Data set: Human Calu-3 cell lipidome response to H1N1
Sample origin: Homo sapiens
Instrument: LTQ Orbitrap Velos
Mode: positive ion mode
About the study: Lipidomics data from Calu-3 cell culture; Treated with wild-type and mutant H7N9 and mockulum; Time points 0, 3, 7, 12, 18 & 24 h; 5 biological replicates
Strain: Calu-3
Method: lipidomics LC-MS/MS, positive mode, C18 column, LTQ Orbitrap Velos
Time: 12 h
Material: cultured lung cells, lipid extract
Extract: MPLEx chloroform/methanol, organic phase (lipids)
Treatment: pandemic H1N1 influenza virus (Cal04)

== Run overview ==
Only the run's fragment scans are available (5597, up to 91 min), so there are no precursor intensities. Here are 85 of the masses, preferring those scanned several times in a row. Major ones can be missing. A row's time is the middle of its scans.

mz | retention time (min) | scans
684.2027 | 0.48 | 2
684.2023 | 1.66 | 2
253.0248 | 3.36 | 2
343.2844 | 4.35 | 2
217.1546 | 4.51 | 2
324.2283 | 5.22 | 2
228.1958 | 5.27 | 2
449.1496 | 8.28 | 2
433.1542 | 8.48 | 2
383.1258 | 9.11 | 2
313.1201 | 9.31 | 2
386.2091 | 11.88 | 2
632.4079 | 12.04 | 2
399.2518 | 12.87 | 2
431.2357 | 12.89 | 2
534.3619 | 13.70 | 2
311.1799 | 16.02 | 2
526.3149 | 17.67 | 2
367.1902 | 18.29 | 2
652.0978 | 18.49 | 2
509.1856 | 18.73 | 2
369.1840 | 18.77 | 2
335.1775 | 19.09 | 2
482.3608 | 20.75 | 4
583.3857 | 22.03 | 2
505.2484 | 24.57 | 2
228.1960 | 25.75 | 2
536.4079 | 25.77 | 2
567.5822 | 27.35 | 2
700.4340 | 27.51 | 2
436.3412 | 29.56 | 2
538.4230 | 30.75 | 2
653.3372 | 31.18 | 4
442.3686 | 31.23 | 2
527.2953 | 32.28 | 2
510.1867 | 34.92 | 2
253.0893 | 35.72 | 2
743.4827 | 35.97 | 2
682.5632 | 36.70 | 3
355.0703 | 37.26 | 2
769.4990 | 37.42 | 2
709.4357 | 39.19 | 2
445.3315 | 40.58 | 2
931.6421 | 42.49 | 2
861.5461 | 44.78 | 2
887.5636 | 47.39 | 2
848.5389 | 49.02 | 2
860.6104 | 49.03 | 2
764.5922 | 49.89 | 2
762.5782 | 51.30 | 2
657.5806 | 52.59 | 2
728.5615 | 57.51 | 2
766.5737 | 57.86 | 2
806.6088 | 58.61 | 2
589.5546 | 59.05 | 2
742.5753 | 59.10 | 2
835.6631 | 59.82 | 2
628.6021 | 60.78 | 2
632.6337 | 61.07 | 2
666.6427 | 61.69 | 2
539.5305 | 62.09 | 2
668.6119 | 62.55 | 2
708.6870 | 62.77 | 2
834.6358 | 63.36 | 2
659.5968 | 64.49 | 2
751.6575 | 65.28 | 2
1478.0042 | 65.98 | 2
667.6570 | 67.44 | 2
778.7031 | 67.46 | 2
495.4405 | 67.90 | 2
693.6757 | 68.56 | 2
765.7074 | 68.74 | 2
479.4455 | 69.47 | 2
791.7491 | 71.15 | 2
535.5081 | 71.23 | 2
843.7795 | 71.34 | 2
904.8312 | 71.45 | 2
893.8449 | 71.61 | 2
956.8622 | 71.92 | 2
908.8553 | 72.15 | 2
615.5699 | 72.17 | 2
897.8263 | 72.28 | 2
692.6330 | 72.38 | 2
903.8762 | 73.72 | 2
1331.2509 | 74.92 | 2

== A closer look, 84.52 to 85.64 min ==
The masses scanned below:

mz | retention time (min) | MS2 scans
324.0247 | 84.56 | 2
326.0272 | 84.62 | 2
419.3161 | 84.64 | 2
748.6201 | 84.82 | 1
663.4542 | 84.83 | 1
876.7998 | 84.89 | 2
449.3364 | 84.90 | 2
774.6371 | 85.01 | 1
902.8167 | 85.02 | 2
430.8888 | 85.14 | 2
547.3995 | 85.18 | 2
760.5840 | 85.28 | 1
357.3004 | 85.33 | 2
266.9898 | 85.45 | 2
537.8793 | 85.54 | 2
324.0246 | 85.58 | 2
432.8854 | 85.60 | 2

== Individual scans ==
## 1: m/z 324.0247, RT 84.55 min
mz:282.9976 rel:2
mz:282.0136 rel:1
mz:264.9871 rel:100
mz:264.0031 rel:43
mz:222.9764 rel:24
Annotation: Ranked ion formulas (unconfirmed): C11H12NNaO7P+ 0.14; C6H16NO10P2+ 0.09. Losses from the precursor: C2H4O2 to 264.0031.

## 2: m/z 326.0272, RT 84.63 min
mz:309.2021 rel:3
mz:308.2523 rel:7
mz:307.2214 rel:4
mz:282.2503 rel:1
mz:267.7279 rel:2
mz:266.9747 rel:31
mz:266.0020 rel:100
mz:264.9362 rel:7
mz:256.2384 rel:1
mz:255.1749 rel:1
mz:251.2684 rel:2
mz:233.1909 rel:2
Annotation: Reads as inorganic or metal-containing ion. A better scan would help confirm this.

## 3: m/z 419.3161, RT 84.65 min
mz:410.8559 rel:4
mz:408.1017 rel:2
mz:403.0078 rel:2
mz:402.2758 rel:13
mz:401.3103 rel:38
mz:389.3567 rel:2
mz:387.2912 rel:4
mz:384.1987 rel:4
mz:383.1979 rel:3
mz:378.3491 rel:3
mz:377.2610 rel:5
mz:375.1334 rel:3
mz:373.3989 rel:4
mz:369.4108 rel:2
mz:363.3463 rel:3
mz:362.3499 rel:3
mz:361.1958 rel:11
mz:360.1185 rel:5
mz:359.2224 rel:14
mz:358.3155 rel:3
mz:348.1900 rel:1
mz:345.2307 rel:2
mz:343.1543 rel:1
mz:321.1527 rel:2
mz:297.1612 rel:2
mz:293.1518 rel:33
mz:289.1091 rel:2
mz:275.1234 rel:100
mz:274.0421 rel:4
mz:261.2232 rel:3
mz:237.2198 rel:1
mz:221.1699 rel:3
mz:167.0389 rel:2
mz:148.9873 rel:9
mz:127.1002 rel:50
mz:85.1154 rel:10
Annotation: Best ion formula, uncertain: C26H43O4+. Much of the strong signal is not assigned to this ion.

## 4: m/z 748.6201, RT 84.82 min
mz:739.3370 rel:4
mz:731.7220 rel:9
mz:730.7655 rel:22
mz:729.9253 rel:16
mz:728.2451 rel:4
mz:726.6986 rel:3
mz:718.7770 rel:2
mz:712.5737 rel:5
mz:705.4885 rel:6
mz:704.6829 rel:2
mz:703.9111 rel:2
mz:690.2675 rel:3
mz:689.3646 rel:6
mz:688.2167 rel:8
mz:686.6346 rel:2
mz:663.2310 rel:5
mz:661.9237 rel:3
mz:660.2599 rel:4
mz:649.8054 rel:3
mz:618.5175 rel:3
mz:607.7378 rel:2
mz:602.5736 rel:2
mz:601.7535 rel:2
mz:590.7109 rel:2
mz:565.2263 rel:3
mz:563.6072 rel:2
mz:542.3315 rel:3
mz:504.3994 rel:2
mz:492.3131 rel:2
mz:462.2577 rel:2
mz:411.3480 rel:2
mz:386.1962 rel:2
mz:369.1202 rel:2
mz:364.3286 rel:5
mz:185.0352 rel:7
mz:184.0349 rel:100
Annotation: Best ion formula, uncertain: C42H87NO7P+. A better scan would help confirm this.

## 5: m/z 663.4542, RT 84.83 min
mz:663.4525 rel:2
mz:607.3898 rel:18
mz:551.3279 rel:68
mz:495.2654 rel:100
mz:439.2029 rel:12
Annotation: Likely Tris(2,4-di-tert-butylphenyl)phosphate, CC(C)(C)c1ccc(OP(=O)(Oc2ccc(C(C)(C)C)cc2C(C)(C)C)Oc2ccc(C(C)(C)C)cc2C(C)(C)C)c(C(C)(C)C)c1 (C42H63O4P, [M+H]+). Class: Organic phosphoric acids and derivatives.
Candidates for C42H63O4P [M+H]+, with the chance of each:
- Tris(2,4-di-tert-butylphenyl)phosphate, CC(C)(C)c1ccc(OP(=O)(Oc2ccc(C(C)(C)C)cc2C(C)(C)C)Oc2ccc(C(C)(C)C)cc2C(C)(C)C)c(C(C)(C)C)c1 (0.80)
- tris(3,5-ditert-butylphenyl) phosphate, CC(C)(C)c1cc(OP(=O)(Oc2cc(C(C)(C)C)cc(C(C)(C)C)c2)Oc2cc(C(C)(C)C)cc(C(C)(C)C)c2)cc(C(C)(C)C)c1 (0.04)
- something else (0.16)
Fragment ions:
- 439.2029 C26H32O4P+
- 495.2654 C30H40O4P+ loss of C12H24
- 551.3279 C34H48O4P+ loss of C8H16
- 607.3898 C38H56O4P+ loss of C4H8
- 663.4525 precursor

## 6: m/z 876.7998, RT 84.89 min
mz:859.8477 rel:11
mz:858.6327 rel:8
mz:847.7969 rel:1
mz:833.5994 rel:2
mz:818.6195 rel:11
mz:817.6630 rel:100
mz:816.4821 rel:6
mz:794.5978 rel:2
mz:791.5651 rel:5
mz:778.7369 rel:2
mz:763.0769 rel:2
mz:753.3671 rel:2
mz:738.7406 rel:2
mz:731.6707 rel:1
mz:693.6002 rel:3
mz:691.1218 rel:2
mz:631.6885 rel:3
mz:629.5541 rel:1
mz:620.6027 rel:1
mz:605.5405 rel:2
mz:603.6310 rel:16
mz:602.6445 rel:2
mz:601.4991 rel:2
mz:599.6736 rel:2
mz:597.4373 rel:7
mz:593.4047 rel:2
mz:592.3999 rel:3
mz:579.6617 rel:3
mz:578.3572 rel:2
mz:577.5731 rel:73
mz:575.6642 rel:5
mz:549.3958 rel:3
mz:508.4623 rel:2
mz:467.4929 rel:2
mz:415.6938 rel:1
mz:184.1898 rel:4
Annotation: Best ion formula, uncertain: C55H106NO6+.

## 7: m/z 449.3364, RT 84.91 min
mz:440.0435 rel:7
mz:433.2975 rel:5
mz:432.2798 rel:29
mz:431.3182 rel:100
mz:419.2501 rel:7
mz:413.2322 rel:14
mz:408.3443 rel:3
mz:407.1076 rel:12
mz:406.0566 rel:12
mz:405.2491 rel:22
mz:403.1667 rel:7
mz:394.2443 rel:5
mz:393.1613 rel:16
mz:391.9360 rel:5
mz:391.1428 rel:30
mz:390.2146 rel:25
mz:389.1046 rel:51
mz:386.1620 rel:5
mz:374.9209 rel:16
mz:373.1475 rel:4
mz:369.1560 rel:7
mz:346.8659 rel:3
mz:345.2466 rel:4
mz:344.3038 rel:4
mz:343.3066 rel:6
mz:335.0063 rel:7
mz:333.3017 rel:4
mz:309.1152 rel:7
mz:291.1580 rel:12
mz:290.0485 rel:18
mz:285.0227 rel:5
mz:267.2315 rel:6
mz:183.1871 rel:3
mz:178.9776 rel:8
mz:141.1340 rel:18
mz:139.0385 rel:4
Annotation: Best ion formula, uncertain: C26H45N2O4+. A better scan would help confirm this.

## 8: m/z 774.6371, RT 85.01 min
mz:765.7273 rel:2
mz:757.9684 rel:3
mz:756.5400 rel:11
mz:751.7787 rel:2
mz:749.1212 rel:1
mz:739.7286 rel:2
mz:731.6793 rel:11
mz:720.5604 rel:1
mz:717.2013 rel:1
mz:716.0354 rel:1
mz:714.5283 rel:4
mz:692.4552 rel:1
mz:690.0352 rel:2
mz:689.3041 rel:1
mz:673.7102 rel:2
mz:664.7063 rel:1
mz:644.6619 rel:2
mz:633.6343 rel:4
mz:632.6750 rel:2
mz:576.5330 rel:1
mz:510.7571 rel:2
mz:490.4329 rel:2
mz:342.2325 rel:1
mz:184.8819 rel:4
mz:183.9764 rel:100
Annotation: Best ion formula, uncertain: C44H89NO7P+.

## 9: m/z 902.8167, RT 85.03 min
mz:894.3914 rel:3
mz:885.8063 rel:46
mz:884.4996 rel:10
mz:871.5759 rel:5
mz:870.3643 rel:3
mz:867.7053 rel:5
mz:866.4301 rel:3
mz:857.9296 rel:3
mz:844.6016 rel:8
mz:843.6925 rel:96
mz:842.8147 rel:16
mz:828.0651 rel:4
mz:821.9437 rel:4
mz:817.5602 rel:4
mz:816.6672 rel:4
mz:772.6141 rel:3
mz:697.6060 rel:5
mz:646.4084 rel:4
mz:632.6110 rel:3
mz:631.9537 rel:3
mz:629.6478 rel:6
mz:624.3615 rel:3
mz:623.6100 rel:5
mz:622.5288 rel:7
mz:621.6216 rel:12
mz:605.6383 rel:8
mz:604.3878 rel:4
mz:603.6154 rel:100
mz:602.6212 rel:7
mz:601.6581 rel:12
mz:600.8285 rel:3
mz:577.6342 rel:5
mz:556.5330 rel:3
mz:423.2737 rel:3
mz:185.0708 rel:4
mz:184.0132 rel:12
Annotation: Best ion formula, uncertain: C57H108NO6+.

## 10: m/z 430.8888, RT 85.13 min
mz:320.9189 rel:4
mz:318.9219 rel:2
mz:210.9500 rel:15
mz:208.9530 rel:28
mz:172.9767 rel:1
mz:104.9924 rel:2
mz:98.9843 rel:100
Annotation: Reads as inorganic or metal-containing ion.

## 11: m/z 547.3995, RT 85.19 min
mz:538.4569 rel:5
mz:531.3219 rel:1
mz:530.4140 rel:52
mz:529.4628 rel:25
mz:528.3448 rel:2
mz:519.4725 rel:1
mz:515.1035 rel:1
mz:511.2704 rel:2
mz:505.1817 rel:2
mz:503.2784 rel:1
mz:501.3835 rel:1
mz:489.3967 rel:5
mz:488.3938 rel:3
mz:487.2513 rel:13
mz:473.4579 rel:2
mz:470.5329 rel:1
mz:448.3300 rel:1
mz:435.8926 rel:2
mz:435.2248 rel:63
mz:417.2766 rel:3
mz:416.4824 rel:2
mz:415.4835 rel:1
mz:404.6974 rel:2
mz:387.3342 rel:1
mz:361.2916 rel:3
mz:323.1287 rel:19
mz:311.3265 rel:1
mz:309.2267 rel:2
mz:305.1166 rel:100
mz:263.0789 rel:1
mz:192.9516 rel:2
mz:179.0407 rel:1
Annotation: Best ion formula, uncertain: C33H55O6+. A better scan would help confirm this. Much of the strong signal is not assigned to this ion.

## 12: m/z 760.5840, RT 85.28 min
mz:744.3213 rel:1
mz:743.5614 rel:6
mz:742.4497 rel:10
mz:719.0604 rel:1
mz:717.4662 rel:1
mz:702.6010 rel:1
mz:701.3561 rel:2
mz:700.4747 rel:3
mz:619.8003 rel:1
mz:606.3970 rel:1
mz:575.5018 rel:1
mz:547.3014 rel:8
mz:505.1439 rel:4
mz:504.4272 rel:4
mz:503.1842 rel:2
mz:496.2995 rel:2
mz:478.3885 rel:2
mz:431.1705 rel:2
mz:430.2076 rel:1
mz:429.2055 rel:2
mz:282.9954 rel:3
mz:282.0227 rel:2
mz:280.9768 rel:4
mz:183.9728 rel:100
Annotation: Best ion formula, uncertain: C42H83NO8P+. A better scan would help confirm this. Much of the strong signal is not assigned to this ion.

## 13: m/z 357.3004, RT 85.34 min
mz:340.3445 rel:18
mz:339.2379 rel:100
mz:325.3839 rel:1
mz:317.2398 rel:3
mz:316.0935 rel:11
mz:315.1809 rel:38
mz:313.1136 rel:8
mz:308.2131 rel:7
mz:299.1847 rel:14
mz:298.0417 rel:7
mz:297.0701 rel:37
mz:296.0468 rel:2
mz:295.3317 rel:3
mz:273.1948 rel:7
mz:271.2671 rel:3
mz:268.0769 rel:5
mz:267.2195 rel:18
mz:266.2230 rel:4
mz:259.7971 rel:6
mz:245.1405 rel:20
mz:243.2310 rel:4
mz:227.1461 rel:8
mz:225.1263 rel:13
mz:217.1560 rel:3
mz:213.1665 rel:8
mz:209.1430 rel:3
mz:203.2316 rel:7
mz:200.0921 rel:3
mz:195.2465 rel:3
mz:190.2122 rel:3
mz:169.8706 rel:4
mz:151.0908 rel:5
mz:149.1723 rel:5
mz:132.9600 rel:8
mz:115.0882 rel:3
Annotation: Composition C21H41O4+; not identified further. A better scan would help confirm this.

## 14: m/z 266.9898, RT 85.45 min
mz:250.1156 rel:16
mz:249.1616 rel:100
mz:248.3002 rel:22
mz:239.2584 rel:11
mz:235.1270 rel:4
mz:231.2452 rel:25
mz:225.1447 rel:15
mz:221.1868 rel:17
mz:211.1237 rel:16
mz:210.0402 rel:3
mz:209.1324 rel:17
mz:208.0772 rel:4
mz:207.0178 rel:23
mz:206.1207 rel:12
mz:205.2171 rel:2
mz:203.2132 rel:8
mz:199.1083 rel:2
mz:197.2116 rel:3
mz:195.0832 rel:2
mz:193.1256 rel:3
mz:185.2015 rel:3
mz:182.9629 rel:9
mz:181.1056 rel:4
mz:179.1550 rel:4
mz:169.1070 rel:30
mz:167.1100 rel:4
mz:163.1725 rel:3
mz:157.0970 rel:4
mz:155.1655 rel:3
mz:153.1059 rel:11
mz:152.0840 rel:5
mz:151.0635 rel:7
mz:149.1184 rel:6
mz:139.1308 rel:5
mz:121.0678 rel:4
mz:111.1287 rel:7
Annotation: Reads as inorganic or metal-containing ion. A better scan would help confirm this.

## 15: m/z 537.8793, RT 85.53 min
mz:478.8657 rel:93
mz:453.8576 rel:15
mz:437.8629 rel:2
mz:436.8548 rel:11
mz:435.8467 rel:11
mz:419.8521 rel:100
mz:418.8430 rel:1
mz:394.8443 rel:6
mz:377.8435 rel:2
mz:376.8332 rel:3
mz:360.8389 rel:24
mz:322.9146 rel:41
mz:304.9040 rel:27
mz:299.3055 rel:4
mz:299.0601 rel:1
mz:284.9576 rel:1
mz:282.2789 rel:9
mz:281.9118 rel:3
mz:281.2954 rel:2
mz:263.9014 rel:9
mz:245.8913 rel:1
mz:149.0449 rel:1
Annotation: Reads as inorganic or metal-containing ion.

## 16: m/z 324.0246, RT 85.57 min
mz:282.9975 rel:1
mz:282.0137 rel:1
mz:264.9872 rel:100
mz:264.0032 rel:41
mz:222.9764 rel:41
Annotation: Ranked ion formulas (unconfirmed): C11H12NNaO7P+ 0.16; C6H16NO10P2+ 0.11. Losses from the precursor: C2H4O2 to 264.0032.

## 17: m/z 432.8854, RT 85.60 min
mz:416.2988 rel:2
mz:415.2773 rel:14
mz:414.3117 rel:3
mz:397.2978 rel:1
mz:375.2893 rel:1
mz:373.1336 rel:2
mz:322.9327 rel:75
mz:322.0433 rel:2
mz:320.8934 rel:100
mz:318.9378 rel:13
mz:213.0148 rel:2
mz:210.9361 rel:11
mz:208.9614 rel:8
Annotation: Reads as inorganic or metal-containing ion. A better scan would help confirm this.

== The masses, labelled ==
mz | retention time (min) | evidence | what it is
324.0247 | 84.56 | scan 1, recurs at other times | unassigned (perhaps background, or a peak's tail)
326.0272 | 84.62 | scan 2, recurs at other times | probably an inorganic or metal-containing ion (perhaps background, or a peak's tail)
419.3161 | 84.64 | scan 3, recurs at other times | tentatively C26H43O4+ (the spectrum may be mixed) (perhaps background, or a peak's tail)
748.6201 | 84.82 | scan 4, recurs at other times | tentatively C42H87NO7P+ (perhaps background, or a peak's tail)
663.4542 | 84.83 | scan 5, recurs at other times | likely Tris(2,4-di-tert-butylphenyl)phosphate, C42H63O4P [M+H]+, usually a lab contaminant (perhaps background, or a peak's tail)
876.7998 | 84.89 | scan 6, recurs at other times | tentatively C55H106NO6+ (perhaps background, or a peak's tail)
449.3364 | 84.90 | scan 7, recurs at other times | tentatively C26H45N2O4+ (perhaps background, or a peak's tail)
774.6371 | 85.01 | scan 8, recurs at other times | tentatively C44H89NO7P+ (perhaps background, or a peak's tail)
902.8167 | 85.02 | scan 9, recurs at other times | tentatively C57H108NO6+ (perhaps background, or a peak's tail)
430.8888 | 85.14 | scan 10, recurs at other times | probably an inorganic or metal-containing ion (perhaps background, or a peak's tail)
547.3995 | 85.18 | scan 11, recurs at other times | tentatively C33H55O6+ (the spectrum may be mixed) (perhaps background, or a peak's tail)
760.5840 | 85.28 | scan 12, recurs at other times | tentatively C42H83NO8P+ (the spectrum may be mixed) (perhaps background, or a peak's tail)
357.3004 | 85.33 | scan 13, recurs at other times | probably C21H41O4+ (perhaps background, or a peak's tail)
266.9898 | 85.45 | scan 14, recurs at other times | probably an inorganic or metal-containing ion (perhaps background, or a peak's tail)
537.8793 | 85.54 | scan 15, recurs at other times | probably an inorganic or metal-containing ion (perhaps background, or a peak's tail)
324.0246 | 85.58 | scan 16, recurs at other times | unassigned (perhaps background, or a peak's tail)
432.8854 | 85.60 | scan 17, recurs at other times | probably an inorganic or metal-containing ion (perhaps background, or a peak's tail)